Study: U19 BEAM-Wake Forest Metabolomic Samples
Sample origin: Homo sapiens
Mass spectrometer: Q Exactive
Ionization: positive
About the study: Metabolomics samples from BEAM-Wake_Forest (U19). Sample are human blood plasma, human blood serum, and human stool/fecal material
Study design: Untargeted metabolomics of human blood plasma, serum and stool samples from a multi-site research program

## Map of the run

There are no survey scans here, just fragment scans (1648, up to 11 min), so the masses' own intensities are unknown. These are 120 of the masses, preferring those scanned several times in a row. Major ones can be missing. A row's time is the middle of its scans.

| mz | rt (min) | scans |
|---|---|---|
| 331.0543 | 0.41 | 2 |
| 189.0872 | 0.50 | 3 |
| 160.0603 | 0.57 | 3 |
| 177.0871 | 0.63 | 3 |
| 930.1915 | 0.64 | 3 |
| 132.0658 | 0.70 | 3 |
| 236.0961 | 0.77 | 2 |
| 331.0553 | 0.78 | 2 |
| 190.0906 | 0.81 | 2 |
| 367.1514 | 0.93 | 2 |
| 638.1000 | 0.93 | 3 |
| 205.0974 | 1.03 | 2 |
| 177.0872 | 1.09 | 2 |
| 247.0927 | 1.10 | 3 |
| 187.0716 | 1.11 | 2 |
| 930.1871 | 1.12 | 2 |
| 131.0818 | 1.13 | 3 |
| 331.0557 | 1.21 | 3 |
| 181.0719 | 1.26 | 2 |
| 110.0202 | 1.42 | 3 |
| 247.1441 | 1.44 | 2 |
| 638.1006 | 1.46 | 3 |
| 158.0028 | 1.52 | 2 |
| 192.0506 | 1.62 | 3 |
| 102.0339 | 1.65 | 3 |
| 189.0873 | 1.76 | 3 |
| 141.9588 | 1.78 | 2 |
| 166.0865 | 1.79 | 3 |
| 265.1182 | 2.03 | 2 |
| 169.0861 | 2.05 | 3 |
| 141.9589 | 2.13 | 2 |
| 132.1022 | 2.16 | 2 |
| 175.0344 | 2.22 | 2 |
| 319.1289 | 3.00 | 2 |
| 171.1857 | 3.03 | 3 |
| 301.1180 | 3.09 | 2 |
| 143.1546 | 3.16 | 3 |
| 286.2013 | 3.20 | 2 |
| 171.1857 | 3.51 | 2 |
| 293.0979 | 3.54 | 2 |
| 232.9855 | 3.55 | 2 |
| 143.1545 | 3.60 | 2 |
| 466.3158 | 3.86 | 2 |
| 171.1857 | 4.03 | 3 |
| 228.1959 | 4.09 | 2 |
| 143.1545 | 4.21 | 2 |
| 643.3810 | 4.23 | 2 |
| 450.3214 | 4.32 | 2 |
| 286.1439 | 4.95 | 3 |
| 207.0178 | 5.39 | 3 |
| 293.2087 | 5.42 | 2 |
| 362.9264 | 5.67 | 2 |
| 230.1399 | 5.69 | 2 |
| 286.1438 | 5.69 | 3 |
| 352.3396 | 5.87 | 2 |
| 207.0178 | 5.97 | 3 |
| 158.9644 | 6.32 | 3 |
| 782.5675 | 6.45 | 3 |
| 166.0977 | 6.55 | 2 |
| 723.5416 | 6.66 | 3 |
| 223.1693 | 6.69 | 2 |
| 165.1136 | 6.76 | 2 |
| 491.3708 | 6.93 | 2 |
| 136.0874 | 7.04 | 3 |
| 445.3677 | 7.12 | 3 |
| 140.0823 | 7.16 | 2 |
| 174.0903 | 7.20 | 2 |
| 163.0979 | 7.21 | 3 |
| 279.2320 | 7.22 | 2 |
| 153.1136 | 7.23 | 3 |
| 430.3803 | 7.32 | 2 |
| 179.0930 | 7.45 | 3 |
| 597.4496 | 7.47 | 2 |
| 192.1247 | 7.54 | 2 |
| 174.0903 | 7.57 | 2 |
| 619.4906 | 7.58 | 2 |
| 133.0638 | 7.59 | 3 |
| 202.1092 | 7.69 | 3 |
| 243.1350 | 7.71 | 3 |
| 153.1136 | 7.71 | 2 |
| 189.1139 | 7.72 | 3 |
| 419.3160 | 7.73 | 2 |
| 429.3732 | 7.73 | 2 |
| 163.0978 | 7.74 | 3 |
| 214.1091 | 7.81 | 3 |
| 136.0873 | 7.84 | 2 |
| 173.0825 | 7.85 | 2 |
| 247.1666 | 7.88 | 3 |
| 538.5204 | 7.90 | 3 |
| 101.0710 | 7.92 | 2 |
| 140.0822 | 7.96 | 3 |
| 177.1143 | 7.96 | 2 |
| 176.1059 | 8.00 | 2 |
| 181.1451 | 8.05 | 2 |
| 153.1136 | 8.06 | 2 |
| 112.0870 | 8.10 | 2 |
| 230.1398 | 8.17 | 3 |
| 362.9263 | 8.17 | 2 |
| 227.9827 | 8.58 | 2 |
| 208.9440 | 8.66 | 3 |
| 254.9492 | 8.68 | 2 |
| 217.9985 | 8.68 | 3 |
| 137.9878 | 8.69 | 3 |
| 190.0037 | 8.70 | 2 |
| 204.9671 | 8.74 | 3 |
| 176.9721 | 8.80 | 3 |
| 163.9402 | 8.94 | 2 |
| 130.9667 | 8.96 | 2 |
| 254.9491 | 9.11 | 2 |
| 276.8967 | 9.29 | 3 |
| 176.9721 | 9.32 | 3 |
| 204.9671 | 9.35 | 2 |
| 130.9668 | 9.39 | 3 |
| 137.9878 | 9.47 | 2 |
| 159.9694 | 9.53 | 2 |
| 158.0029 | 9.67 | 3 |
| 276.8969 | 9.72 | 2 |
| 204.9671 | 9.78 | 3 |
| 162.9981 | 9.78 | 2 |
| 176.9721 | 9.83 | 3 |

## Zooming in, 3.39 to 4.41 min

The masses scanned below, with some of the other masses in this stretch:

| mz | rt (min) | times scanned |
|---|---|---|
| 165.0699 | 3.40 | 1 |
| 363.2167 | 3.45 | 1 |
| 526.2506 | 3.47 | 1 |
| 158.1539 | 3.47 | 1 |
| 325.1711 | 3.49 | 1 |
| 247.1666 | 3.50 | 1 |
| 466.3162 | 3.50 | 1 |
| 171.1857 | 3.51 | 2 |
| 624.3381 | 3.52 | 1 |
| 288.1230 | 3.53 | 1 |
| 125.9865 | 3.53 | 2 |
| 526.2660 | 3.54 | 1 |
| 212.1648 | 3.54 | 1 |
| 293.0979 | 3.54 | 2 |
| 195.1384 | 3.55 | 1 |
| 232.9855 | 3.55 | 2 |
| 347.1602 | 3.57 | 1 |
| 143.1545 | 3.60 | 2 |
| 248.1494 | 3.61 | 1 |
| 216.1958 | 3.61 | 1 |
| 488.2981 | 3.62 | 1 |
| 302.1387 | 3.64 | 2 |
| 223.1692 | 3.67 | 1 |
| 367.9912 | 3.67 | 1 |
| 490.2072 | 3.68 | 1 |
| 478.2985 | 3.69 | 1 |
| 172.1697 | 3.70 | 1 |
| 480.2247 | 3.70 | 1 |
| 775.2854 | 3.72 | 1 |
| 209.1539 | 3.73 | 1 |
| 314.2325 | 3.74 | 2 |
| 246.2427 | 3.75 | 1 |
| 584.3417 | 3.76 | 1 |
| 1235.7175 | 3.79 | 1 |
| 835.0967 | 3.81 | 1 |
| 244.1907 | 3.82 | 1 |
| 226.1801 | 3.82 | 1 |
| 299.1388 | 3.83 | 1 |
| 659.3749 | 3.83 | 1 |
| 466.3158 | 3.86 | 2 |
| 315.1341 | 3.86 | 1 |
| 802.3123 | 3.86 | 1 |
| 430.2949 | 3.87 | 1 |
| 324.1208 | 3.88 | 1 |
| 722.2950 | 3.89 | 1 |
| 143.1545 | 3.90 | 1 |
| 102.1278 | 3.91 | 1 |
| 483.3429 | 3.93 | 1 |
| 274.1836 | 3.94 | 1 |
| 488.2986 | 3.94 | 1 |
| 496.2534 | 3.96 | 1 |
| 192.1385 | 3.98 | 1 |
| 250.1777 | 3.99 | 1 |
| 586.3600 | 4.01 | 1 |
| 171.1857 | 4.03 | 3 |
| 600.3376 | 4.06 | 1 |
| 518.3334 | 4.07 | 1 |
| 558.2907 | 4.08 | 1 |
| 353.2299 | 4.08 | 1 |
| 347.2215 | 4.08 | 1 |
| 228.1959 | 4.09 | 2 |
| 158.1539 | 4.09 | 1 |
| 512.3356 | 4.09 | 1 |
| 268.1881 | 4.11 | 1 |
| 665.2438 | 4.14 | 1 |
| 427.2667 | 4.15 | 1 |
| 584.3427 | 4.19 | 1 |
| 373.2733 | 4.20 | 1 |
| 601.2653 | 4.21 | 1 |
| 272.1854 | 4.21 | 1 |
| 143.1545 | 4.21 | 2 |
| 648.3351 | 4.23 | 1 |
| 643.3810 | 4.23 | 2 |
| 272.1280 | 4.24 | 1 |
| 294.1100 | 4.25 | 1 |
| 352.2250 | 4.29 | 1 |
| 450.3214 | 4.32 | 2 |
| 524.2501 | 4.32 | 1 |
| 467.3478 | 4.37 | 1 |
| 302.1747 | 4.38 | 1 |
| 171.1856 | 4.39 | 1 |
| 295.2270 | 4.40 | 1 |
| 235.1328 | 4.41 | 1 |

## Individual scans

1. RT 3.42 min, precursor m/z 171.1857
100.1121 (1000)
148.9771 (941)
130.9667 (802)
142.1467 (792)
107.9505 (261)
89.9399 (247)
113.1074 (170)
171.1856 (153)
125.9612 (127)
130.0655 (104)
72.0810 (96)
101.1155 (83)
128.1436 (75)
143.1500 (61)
The ion is C10H23N2+. This scan alone may not settle the call. Some main peaks are unassigned, so the spectrum may be mixed.

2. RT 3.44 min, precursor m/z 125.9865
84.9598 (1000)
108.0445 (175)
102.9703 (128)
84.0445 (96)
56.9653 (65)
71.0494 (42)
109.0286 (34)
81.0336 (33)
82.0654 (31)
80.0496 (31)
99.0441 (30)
Probably not a sample metabolite as such: calcium adduct ion, CaC3H4NO2+.

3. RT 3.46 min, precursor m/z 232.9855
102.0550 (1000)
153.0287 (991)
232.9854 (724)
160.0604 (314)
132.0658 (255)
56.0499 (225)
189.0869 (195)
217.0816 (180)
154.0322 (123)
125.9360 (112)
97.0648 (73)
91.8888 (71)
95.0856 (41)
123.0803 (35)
Neutral losses: SO3 to 153.0287.

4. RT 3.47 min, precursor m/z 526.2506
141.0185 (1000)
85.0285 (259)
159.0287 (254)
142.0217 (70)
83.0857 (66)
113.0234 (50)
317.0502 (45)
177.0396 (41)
C22H40NO13+; most likely C22H36O13 as [M+NH4]+. No structure assigned.
Peak formulas, by exact mass:
83.0857 = C6H11+
85.0285 = C4H5O2+
113.0234 = C5H5O3+
141.0185 = C6H5O4+
159.0287 = C6H7O5+
177.0396 = C6H9O6+

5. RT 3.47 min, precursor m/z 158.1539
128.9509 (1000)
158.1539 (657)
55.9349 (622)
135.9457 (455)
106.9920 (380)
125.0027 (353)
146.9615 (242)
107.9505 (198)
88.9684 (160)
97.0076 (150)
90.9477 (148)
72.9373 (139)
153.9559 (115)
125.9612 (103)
Ion formula probably C9H20NO+. This spectrum alone may not be enough to confirm it. Some main peaks are unassigned, so the spectrum may be mixed.

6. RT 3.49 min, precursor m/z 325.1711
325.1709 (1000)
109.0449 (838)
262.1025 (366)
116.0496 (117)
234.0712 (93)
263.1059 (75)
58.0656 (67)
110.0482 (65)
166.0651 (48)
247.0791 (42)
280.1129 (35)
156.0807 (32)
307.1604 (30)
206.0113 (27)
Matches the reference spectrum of Citalopram. Formula C20H21FN2O, ion [M+H]+, structure c12cc(C#N)ccc1C(CCCN(C)C)(c1ccc(F)cc1)OC2.
Peak formulas, by exact mass:
58.0656 = C3H8N+ dimethyliminium
109.0449 = C7H6F+ fluorobenzyl
116.0496 = C8H6N+
156.0807 = C11H10N+
166.0651 = C12H8N+
262.1025 = C18H13FN+
280.1129 = C18H15FNO+ (C2H7N lost)
307.1604 = C20H20FN2+ (H2O lost)
325.1709 = precursor

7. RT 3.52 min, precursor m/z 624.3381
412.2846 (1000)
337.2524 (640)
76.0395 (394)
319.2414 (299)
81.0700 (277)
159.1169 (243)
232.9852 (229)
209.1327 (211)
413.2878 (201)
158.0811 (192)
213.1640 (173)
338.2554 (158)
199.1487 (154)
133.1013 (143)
[M+H-H2O]+ of C32H51NO12; a weak lead is CC(CCC(=O)NCC(=O)O)C1CCC2C3C(O)CC4CC(OC5OC(C(=O)O)C(O)C(O)C5O)CCC4(C)C3CC(O)C12C or something close to it. Class: Steroids and steroid derivatives.
Structure candidates for C32H51NO12 [M+H-H2O]+, most likely first:
CC(CCC(=O)NCC(=O)O)C1CCC2C3C(O)CC4CC(OC5OC(C(=O)O)C(O)C(O)C5O)CCC4(C)C3CC(O)C12C (0.12)
CC(CCC(=O)NCC(=O)O)C1CCC2C3C(O)CC4CC(O)CCC4(C)C3CC(OC3OC(C(=O)O)C(O)C(O)C3O)C12C (in silico) (0.06)
CC(CCC(=O)NCC(=O)O)C1CCC2C3CCC4CC(OC5OC(C(=O)O)C(O)C(O)C5O)CC(O)C4(C)C3CC(O)C12C (0.05)
other (0.77)
Peak formulas, by exact mass:
76.0395 = C2H6NO2+
81.0700 = C6H9+
133.1013 = C10H13+
158.0811 = C7H12NO3+
159.1169 = C12H15+
199.1487 = C15H19+
209.1327 = C16H17+
213.1640 = C16H21+
319.2414 = C24H31+
337.2524 = C24H33O+
412.2846 = C26H38NO3+

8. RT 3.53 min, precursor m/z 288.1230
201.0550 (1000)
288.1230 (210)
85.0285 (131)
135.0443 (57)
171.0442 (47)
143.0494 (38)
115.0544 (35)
The ion is C16H18NO4+. Class: Benzodioxoles.
Peak formulas, by exact mass:
85.0285 = C4H5O2+
135.0443 = C8H7O2+
171.0442 = C11H7O2+
201.0550 = C12H9O3+ (C4H9NO lost)
288.1230 = precursor

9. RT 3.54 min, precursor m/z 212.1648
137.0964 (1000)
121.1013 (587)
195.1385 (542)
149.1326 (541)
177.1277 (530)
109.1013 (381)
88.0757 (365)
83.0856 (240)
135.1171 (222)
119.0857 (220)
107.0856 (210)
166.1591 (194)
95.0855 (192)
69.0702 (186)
The ion is C12H22NO2+.
Peak formulas, by exact mass:
69.0702 = C5H9+
83.0856 = C6H11+
95.0855 = C7H11+
107.0856 = C8H11+
109.1013 = C8H13+
119.0857 = C9H11+
121.1013 = C9H13+ (C3H9NO2 lost)
135.1171 = C10H15+ (C2H7NO2 lost)
137.0964 = C9H13O+ (C3H9NO lost)
149.1326 = C11H17+ (CH5NO2 lost)
166.1591 = C11H20N+ (CH2O2 lost)
177.1277 = C12H17O+ (H2O + NH3 lost)
195.1385 = C12H19O2+ (NH3 lost)

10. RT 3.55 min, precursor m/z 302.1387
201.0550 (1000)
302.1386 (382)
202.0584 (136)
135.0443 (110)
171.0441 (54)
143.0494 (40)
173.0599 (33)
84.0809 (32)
The ion is C17H20NO4+.
Peak formulas, by exact mass:
135.0443 = C8H7O2+
171.0441 = C11H7O2+
201.0550 = C12H9O3+
302.1386 = precursor

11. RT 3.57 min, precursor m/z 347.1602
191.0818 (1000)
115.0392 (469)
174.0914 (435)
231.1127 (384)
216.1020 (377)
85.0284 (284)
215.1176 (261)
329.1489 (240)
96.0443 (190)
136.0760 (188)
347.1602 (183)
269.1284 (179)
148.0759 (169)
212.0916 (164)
Ion formula probably C18H23N2O5+.
Peak formulas, by exact mass:
85.0284 = C4H5O2+
96.0443 = C5H6NO+
115.0392 = C5H7O3+
136.0760 = C8H10NO+
148.0759 = C9H10NO+
174.0914 = C11H12NO+
191.0818 = C10H11N2O2+
212.0916 = C10H14NO4+
215.1176 = C13H15N2O+
216.1020 = C13H14NO2+
231.1127 = C13H15N2O2+
269.1284 = C16H17N2O2+ (C2H6O3 lost)
347.1602 = precursor

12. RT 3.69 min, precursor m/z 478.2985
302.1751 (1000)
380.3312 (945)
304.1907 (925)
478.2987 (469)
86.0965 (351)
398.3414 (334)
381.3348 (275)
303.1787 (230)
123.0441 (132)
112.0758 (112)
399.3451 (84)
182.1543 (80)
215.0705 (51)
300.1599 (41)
Ion formula probably C27H44NO4S+.
Peak formulas, by exact mass:
86.0965 = C5H12N+
112.0758 = C6H10NO+
123.0441 = C7H7O2+
182.1543 = C11H20NO+
215.0705 = C13H11O3+
300.1599 = C18H22NO3+
302.1751 = C18H24NO3+
304.1907 = C18H26NO3+
380.3312 = C27H42N+ (H2O4S lost)
398.3414 = C27H44NO+ (SO3 lost)
478.2987 = precursor

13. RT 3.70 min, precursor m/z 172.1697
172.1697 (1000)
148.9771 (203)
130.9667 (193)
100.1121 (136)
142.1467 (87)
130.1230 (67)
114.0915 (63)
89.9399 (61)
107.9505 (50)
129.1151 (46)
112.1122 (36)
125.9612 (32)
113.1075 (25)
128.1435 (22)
The ion is C10H22NO+. This scan alone may not settle the call.

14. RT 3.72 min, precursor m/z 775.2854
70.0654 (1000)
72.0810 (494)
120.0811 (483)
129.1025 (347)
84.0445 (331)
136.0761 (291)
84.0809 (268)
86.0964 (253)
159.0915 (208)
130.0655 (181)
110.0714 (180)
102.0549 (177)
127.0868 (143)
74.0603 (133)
By mass alone: 159.0915 C10H11N2+, 136.0761 C8H10NO+, 130.0655 C9H8N+, 129.1025 C6H13N2O+, 127.0868 C6H11N2O+, 120.0811 C8H10N+, 110.0714 C5H8N3+, 102.0549 C4H8NO2+, 86.0964 C5H12N+, 84.0809 C5H10N+, 84.0445 C4H6NO+, 74.0603 C3H8NO+, 72.0810 C4H10N+, 70.0654 C4H8N+. Commonly read as 159.0915 (tryptophan immonium), 136.0761 (tyrosine immonium), 130.0655 (indole methylene), though other structures fit.

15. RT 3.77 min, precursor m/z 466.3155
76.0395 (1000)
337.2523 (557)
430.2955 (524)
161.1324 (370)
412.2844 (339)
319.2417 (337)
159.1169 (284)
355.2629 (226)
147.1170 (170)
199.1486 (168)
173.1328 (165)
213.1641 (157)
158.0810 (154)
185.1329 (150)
Formula C26H43NO6, ion [M+H]+. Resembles glycohyocholic acid (CC(CCC(=O)NCC(=O)O)C1CCC2C3C(O)C(O)C4CC(O)CCC4(C)C3CCC12C) but not peak for peak; possibly an isomer. Alternative with the same formula: glycocholic acid (CC(CCC(O)=NCC(=O)O)C1CCC2C3C(O)CC4CC(O)CCC4(C)C3CC(O)C12C). Compound class: Steroids and steroid derivatives.
Peak formulas, by exact mass:
76.0395 = C2H6NO2+
147.1170 = C11H15+
158.0810 = C7H12NO3+
159.1169 = C12H15+
161.1324 = C12H17+
173.1328 = C13H17+
185.1329 = C14H17+
199.1486 = C15H19+
213.1641 = C16H21+
319.2417 = C24H31+
337.2523 = C24H33O+
355.2629 = C24H35O2+
412.2844 = C26H38NO3+ (3 H2O lost)

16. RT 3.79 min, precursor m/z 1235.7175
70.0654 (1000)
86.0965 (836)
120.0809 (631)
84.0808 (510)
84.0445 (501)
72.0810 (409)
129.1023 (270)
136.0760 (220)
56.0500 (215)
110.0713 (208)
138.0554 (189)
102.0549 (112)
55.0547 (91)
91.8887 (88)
By mass alone: 138.0554 C7H8NO2+, 136.0760 C8H10NO+, 129.1023 C6H13N2O+, 120.0809 C8H10N+, 110.0713 C5H8N3+, 102.0549 C4H8NO2+, 86.0965 C5H12N+, 84.0808 C5H10N+, 84.0445 C4H6NO+, 72.0810 C4H10N+, 70.0654 C4H8N+, 56.0500 C3H6N+, 55.0547 C4H7+. Commonly read as 136.0760 (tyrosine immonium), 120.0809 (phenylalanine immonium), 110.0713 (histidine immonium), though other structures fit.

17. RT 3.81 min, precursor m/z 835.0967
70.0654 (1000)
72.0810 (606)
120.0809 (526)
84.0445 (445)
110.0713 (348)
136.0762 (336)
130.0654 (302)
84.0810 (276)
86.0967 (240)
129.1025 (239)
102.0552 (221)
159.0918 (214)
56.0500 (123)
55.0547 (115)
By mass alone: 159.0918 C10H11N2+, 136.0762 C8H10NO+, 130.0654 C9H8N+, 129.1025 C6H13N2O+, 120.0809 C8H10N+, 110.0713 C5H8N3+, 102.0552 C4H8NO2+, 86.0967 C5H12N+, 84.0810 C5H10N+, 84.0445 C4H6NO+, 72.0810 C4H10N+, 70.0654 C4H8N+, 56.0500 C3H6N+, 55.0547 C4H7+. Commonly read as 159.0918 (tryptophan immonium), 136.0762 (tyrosine immonium), 130.0654 (indole methylene), though other structures fit.

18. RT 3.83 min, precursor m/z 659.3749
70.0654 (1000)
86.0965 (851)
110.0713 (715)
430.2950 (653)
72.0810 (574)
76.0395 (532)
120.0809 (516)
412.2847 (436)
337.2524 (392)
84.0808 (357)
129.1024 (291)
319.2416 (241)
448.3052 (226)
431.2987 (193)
Ion formula probably C32H55N2O12+.
Structure candidates for C32H51NO12 [M+NH4]+, most likely first:
CC(CCC(=O)NCC(=O)O)C1CCC2C3C(O)CC4CC(OC5OC(C(=O)O)C(O)C(O)C5O)CCC4(C)C3CC(O)C12C (0.28)
CC(CCC(=O)NCC(=O)O)C1CCC2C3CCC4CC(OC5OC(C(=O)O)C(O)C(O)C5O)CC(O)C4(C)C3CC(O)C12C (0.04)
other (0.68)
Peak formulas, by exact mass:
70.0654 = C4H8N+
72.0810 = C4H10N+
76.0395 = C2H6NO2+
84.0808 = C5H10N+
86.0965 = C5H12N+
120.0809 = C8H10N+
129.1024 = C6H13N2O+
319.2416 = C24H31+
337.2524 = C24H33O+
430.2950 = C26H40NO4+
448.3052 = C26H42NO5+

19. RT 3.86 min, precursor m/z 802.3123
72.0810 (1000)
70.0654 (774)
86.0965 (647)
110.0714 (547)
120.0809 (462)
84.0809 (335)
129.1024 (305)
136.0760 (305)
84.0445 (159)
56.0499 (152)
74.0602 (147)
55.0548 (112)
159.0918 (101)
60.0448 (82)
By mass alone: 159.0918 C10H11N2+, 136.0760 C8H10NO+, 129.1024 C6H13N2O+, 120.0809 C8H10N+, 110.0714 C5H8N3+, 86.0965 C5H12N+, 84.0809 C5H10N+, 84.0445 C4H6NO+, 74.0602 C3H8NO+, 72.0810 C4H10N+, 70.0654 C4H8N+, 60.0448 C2H6NO+, 56.0499 C3H6N+, 55.0548 C4H7+. Commonly read as 136.0760 (tyrosine immonium), 120.0809 (phenylalanine immonium), 110.0714 (histidine immonium), though other structures fit.

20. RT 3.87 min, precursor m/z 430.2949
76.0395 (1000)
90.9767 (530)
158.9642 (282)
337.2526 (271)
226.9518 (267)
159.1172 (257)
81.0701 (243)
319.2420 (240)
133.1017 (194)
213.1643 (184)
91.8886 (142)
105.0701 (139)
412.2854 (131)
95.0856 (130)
Appears at about the same time as scan 15, and together they fit one molecule, C26H43NO6, as [M+H]+ there and [M+H-2H2O]+ here. Without that clue: [M+H-2H2O]+ of C26H43NO6; a weak lead is glycocholic acid, CC(CCC(=O)NCC(=O)O)C1CCC2C3C(O)CC4CC(O)CCC4(C)C3CC(O)C12C or something close to it. Another ion of the same compound would help confirm this.
Peak formulas, by exact mass:
76.0395 = C2H6NO2+
81.0701 = C6H9+
95.0856 = C7H11+
105.0701 = C8H9+
133.1017 = C10H13+
159.1172 = C12H15+
213.1643 = C16H21+
319.2420 = C24H31+
337.2526 = C24H33O+ (C2H7NO3 lost)
412.2854 = C26H38NO3+ (H2O lost)

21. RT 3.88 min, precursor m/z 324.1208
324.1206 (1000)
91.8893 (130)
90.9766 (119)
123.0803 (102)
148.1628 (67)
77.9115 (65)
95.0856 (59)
Ion formula probably C17H19NNaO4+.

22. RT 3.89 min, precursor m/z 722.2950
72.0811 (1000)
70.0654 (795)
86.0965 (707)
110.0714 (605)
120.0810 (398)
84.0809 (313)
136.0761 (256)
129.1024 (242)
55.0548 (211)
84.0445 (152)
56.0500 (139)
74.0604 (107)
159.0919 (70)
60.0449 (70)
By mass alone: 159.0919 C10H11N2+, 136.0761 C8H10NO+, 129.1024 C6H13N2O+, 120.0810 C8H10N+, 110.0714 C5H8N3+, 86.0965 C5H12N+, 84.0809 C5H10N+, 84.0445 C4H6NO+, 74.0604 C3H8NO+, 72.0811 C4H10N+, 70.0654 C4H8N+, 60.0449 C2H6NO+, 56.0500 C3H6N+, 55.0548 C4H7+. Commonly read as 136.0761 (tyrosine immonium), 120.0810 (phenylalanine immonium), 110.0714 (histidine immonium), though other structures fit.

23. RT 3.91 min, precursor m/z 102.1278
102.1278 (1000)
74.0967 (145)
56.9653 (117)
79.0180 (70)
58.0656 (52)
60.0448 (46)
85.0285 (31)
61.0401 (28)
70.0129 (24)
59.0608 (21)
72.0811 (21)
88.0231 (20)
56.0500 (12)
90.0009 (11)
C6H16N+; most likely C6H15N as [M+H]+. No structure assigned.

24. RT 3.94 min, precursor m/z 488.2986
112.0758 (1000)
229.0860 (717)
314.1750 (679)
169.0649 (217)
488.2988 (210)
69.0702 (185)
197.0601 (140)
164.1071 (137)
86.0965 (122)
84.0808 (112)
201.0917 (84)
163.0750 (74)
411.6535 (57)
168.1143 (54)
Comes out with scan 15, and together they fit one molecule, C26H43NO6, as [M+H]+ there and [M+Na]+ here. From this scan alone: [M+Na]+ of C26H43NO6; a weak lead is glycocholic acid, CC(CCC(=O)NCC(=O)O)C1CCC2C3C(O)CC4CC(O)CCC4(C)C3CC(O)C12C or something close to it. This scan alone may not settle the call.
Structure candidates for C26H43NO6 [M+Na]+, most likely first:
glycocholic acid, CC(CCC(=O)NCC(=O)O)C1CCC2C3C(O)CC4CC(O)CCC4(C)C3CC(O)C12C (0.20)
CC(CCC(=O)NCC(=O)O)C1CCC2C3(O)CCC4CC(O)CCC4(C)C3CC(O)C12C (0.11)
CC(CCC(=O)NCC(=O)O)C1CCC2C3CC(O)C4CC(O)CCC4(C)C3CC(O)C12C (0.11)
other (0.58)
Peak formulas, by exact mass:
69.0702 = C5H9+
84.0808 = C5H10N+
86.0965 = C5H12N+
112.0758 = C6H10NO+
163.0750 = C10H11O2+
164.1071 = C10H14NO+
169.0649 = C12H9O+
197.0601 = C13H9O2+
201.0917 = C13H13O2+
229.0860 = C14H13O3+
488.2988 = precursor

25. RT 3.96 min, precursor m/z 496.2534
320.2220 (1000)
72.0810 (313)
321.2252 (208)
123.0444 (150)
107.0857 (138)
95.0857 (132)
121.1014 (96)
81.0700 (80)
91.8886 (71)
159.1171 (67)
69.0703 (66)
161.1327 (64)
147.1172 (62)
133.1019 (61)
Neutral losses: C6H8O6 to 320.2220. By mass alone: 161.1327 C12H17+, 159.1171 C12H15+, 147.1172 C11H15+, 123.0444 C7H7O2+, 121.1014 C9H13+, 107.0857 C8H11+, 95.0857 C7H11+, 81.0700 C6H9+, 72.0810 C4H10N+, 69.0703 C5H9+. Candidate ion formulas, none certain: C25H38NO9+ 0.27.

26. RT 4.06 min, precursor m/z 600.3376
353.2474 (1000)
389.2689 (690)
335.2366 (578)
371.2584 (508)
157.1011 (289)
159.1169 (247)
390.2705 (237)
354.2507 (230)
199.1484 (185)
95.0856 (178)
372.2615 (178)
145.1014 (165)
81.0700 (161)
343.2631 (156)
C30H50NO11+; most likely C30H46O11 as [M+NH4]+. No structure assigned. Class: Steroids and steroid derivatives.
Peak formulas, by exact mass:
81.0700 = C6H9+
95.0856 = C7H11+
145.1014 = C11H13+
157.1011 = C12H13+
159.1169 = C12H15+
199.1484 = C15H19+
343.2631 = C23H35O2+
371.2584 = C24H35O3+
389.2689 = C24H37O4+

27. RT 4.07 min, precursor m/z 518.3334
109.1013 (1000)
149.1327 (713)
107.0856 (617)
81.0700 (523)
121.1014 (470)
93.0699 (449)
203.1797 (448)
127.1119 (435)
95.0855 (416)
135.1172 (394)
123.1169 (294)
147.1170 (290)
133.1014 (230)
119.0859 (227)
Ion formula probably C26H48NO9+.
Peak formulas, by exact mass:
81.0700 = C6H9+
93.0699 = C7H9+
95.0855 = C7H11+
107.0856 = C8H11+
109.1013 = C8H13+
119.0859 = C9H11+
121.1014 = C9H13+
123.1169 = C9H15+
127.1119 = C8H15O+
133.1014 = C10H13+
135.1172 = C10H15+
147.1170 = C11H15+
149.1327 = C11H17+
203.1797 = C15H23+

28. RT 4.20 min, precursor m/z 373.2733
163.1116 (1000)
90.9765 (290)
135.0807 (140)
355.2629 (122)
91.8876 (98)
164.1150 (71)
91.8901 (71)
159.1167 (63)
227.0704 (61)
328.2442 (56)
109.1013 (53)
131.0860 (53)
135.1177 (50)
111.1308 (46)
Ion formula probably C24H37O3+.
Peak formulas, by exact mass:
109.1013 = C8H13+
131.0860 = C10H11+
135.0807 = C9H11O+
135.1177 = C10H15+
159.1167 = C12H15+
163.1116 = C11H15O+
355.2629 = C24H35O2+ (H2O lost)

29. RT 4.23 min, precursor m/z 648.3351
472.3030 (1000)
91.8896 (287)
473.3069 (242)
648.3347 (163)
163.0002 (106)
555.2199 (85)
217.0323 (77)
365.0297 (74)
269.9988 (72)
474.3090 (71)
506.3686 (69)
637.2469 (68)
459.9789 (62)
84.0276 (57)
C32H51NNaO11+; most likely C32H51NO11 as [M+Na]+. No structure assigned.
Structure candidates for C32H51NO11 [M+Na]+, most likely first:
Glycochenodeoxycholic acid 3-glucuronide, CC(CCC(=O)NCC(=O)O)C1CCC2C3C(O)CC4CC(OC5OC(C(=O)O)C(O)C(O)C5O)CCC4(C)C3CCC12C (0.22)
CC(CCC(=O)NCC(=O)O)C1CCC2C3CCC4CC(OC5OC(C(=O)O)C(O)C(O)C5O)CCC4(C)C3CC(O)C12C (in silico) (0.08)
other (0.70)
Peak formulas, by exact mass:
163.0002 = C6H4NaO4+
217.0323 = C6H10NaO7+
472.3030 = C26H43NNaO5+
648.3347 = precursor

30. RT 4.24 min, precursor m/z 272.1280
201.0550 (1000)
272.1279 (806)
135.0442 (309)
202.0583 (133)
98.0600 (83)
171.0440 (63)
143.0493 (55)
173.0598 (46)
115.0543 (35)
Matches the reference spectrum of Piperyline. Formula C16H17NO3, ion [M+H]+, structure O=C(C=CC=Cc1ccc2c(c1)OCO2)N1CCCC1. Belongs to Benzodioxoles.
Peak formulas, by exact mass:
98.0600 = C5H8NO+
115.0543 = C9H7+
135.0442 = C8H7O2+
143.0493 = C10H7O+
171.0440 = C11H7O2+
173.0598 = C11H9O2+ (C5H9NO lost)
201.0550 = C12H9O3+ (C4H9N lost)
272.1279 = precursor

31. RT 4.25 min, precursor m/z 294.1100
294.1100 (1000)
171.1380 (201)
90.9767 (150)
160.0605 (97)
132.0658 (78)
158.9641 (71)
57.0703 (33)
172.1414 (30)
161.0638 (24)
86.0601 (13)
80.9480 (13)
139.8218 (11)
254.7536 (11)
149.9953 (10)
Comes out with scan 30, and together they fit one molecule, C16H17NO3, as [M+H]+ there and [M+Na]+ here. That would make the ion C16H17NNaO3+.

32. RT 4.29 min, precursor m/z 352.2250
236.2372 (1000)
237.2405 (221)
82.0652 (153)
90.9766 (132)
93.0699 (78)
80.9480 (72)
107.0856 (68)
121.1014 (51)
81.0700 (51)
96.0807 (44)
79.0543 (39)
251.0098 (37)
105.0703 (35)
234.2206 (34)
The ion is C16H35NO5P+. Some main peaks are unassigned, so the spectrum may be mixed.

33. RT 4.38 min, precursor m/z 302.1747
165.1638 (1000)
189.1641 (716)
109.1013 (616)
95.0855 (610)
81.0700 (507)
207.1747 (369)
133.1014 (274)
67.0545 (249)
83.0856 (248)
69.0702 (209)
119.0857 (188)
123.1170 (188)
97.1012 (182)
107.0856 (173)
The ion is C18H24NO3+. This scan alone may not settle the call.
Peak formulas, by exact mass:
67.0545 = C5H7+
69.0702 = C5H9+
81.0700 = C6H9+
83.0856 = C6H11+
95.0855 = C7H11+
97.1012 = C7H13+
107.0856 = C8H11+
109.1013 = C8H13+
119.0857 = C9H11+
123.1170 = C9H15+
133.1014 = C10H13+
165.1638 = C12H21+
189.1641 = C14H21+

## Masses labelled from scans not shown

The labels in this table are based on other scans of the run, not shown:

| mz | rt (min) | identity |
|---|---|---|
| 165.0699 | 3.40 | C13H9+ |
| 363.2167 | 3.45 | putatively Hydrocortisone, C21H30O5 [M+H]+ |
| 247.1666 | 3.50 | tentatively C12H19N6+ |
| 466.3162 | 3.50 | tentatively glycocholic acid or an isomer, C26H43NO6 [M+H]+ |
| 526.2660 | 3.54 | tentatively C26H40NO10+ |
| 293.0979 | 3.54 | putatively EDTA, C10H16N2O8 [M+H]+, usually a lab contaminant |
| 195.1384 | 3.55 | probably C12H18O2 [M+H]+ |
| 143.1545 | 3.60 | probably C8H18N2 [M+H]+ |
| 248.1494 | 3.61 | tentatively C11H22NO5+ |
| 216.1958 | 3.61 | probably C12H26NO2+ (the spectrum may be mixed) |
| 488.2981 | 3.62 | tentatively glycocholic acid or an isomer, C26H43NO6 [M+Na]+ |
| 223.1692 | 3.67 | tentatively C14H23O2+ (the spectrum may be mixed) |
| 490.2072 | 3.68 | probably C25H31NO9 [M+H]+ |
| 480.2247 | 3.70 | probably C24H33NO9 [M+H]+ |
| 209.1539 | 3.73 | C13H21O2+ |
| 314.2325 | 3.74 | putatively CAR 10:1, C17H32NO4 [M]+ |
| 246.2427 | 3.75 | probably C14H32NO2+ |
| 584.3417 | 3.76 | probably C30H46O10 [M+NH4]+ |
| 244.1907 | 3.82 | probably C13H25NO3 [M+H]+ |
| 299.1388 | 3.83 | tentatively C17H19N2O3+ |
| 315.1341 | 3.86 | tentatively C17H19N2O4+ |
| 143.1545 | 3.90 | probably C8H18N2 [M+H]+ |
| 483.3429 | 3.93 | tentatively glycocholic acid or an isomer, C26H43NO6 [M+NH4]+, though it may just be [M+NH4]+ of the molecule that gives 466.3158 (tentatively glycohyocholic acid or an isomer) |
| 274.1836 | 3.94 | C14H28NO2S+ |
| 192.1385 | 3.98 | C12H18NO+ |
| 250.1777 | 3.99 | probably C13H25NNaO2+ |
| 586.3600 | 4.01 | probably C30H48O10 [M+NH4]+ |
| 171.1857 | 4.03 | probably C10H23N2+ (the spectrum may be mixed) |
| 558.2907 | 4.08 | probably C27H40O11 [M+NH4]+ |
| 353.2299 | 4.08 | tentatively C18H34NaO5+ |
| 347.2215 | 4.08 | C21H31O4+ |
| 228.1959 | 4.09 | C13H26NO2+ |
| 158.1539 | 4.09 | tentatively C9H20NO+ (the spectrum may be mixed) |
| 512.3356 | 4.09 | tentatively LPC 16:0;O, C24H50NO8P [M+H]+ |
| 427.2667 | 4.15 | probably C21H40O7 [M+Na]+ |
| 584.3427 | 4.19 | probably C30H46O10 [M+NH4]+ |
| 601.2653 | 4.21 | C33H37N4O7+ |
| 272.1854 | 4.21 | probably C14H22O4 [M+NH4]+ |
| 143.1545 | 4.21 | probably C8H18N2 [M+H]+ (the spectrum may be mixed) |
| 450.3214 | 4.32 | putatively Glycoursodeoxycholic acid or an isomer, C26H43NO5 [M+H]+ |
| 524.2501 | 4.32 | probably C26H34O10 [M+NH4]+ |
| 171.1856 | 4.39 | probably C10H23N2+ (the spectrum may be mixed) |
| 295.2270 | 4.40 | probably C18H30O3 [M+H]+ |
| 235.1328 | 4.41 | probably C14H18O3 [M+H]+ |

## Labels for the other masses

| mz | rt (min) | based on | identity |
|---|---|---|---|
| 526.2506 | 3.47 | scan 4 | probably C22H36O13 [M+NH4]+ |
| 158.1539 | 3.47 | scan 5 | tentatively C9H20NO+ (the spectrum may be mixed) |
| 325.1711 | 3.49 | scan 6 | putatively Citalopram, C20H21FN2O [M+H]+ |
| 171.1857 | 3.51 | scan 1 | probably C10H23N2+ (the spectrum may be mixed) |
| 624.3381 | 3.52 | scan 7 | tentatively CC(CCC(=O)NCC(=O)O)C1CCC2C3C(O)CC4CC(OC5OC(C(=O)O)C(O)C(O)C5O)CCC4(C)C3CC(O)C12C or an isomer, C32H51NO12 [M+H-H2O]+ |
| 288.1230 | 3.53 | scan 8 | C16H18NO4+ |
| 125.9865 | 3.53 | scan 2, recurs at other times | probably a calcium adduct ion (perhaps background, or a peak's tail) |
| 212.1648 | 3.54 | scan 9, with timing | probably [M+NH4]+ of the molecule that gives 195.1384 (C12H18O2) |
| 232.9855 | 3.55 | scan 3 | no label |
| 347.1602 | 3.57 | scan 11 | tentatively C18H23N2O5+ |
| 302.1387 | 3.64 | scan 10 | C17H20NO4+ |
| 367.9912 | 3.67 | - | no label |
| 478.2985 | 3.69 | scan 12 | tentatively C27H44NO4S+ |
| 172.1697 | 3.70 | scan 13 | probably C10H22NO+ |
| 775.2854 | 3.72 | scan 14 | no label |
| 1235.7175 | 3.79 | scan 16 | no label |
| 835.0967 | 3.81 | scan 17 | no label |
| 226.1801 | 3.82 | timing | probably [M+H-H2O]+ of the molecule that gives 244.1907 (C13H25NO3) |
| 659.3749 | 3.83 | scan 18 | tentatively C32H55N2O12+ |
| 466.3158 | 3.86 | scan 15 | tentatively glycohyocholic acid or an isomer, C26H43NO6 [M+H]+ |
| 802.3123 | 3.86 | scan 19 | no label |
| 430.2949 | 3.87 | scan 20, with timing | tentatively glycocholic acid or an isomer, C26H43NO6 [M+H-2H2O]+, though it may just be [M+H-2H2O]+ of the molecule that gives 466.3158 (tentatively glycohyocholic acid or an isomer) |
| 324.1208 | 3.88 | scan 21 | tentatively C17H19NNaO4+ |
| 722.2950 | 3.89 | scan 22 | no label |
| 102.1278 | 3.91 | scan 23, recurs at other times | probably C6H15N [M+H]+ (perhaps background, or a peak's tail) |
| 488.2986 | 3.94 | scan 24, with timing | tentatively glycocholic acid or an isomer, C26H43NO6 [M+Na]+, though it may just be [M+Na]+ of the molecule that gives 466.3158 (tentatively glycohyocholic acid or an isomer) |
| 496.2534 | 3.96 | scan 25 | no label |
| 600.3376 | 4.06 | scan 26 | probably C30H46O11 [M+NH4]+ |
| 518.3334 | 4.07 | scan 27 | tentatively C26H48NO9+ |
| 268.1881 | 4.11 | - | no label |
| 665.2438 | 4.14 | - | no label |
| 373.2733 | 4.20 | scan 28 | tentatively C24H37O3+ |
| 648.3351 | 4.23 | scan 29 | probably C32H51NO11 [M+Na]+ |
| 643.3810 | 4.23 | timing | probably [M+NH4]+ of the molecule that gives 648.3351 (C32H51NO11) |
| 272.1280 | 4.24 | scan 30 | putatively Piperyline, C16H17NO3 [M+H]+ |
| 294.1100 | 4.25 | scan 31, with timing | probably [M+Na]+ of the molecule that gives 272.1280 (putatively Piperyline) |
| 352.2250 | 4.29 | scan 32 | probably C16H35NO5P+ (the spectrum may be mixed) |
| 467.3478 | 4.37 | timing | probably [M+NH4]+ of the molecule that gives 450.3214 (putatively Glycoursodeoxycholic acid or an isomer) |
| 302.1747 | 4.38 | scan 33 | probably C18H24NO3+ |

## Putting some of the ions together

- At 3.55 min, 2 masses probably come from one molecule, C12H18O2: 195.1384 [M+H]+ and 212.1648 [M+NH4]+.
- At 3.82 min, 2 masses probably come from one molecule, C13H25NO3: 244.1907 [M+H]+ and 226.1801 [M+H-H2O]+.
- At 4.23 min, 2 masses probably come from one molecule, C32H51NO11: 648.3351 [M+Na]+ and 643.3810 [M+NH4]+.
- At 4.24 min, 2 masses probably come from one molecule, putatively Piperyline (C16H17NO3): 272.1280 [M+H]+ and 294.1100 [M+Na]+.
- At 4.32 min, 2 masses probably come from one molecule, putatively Glycoursodeoxycholic acid or an isomer (C26H43NO5): 450.3214 [M+H]+ and 467.3478 [M+NH4]+.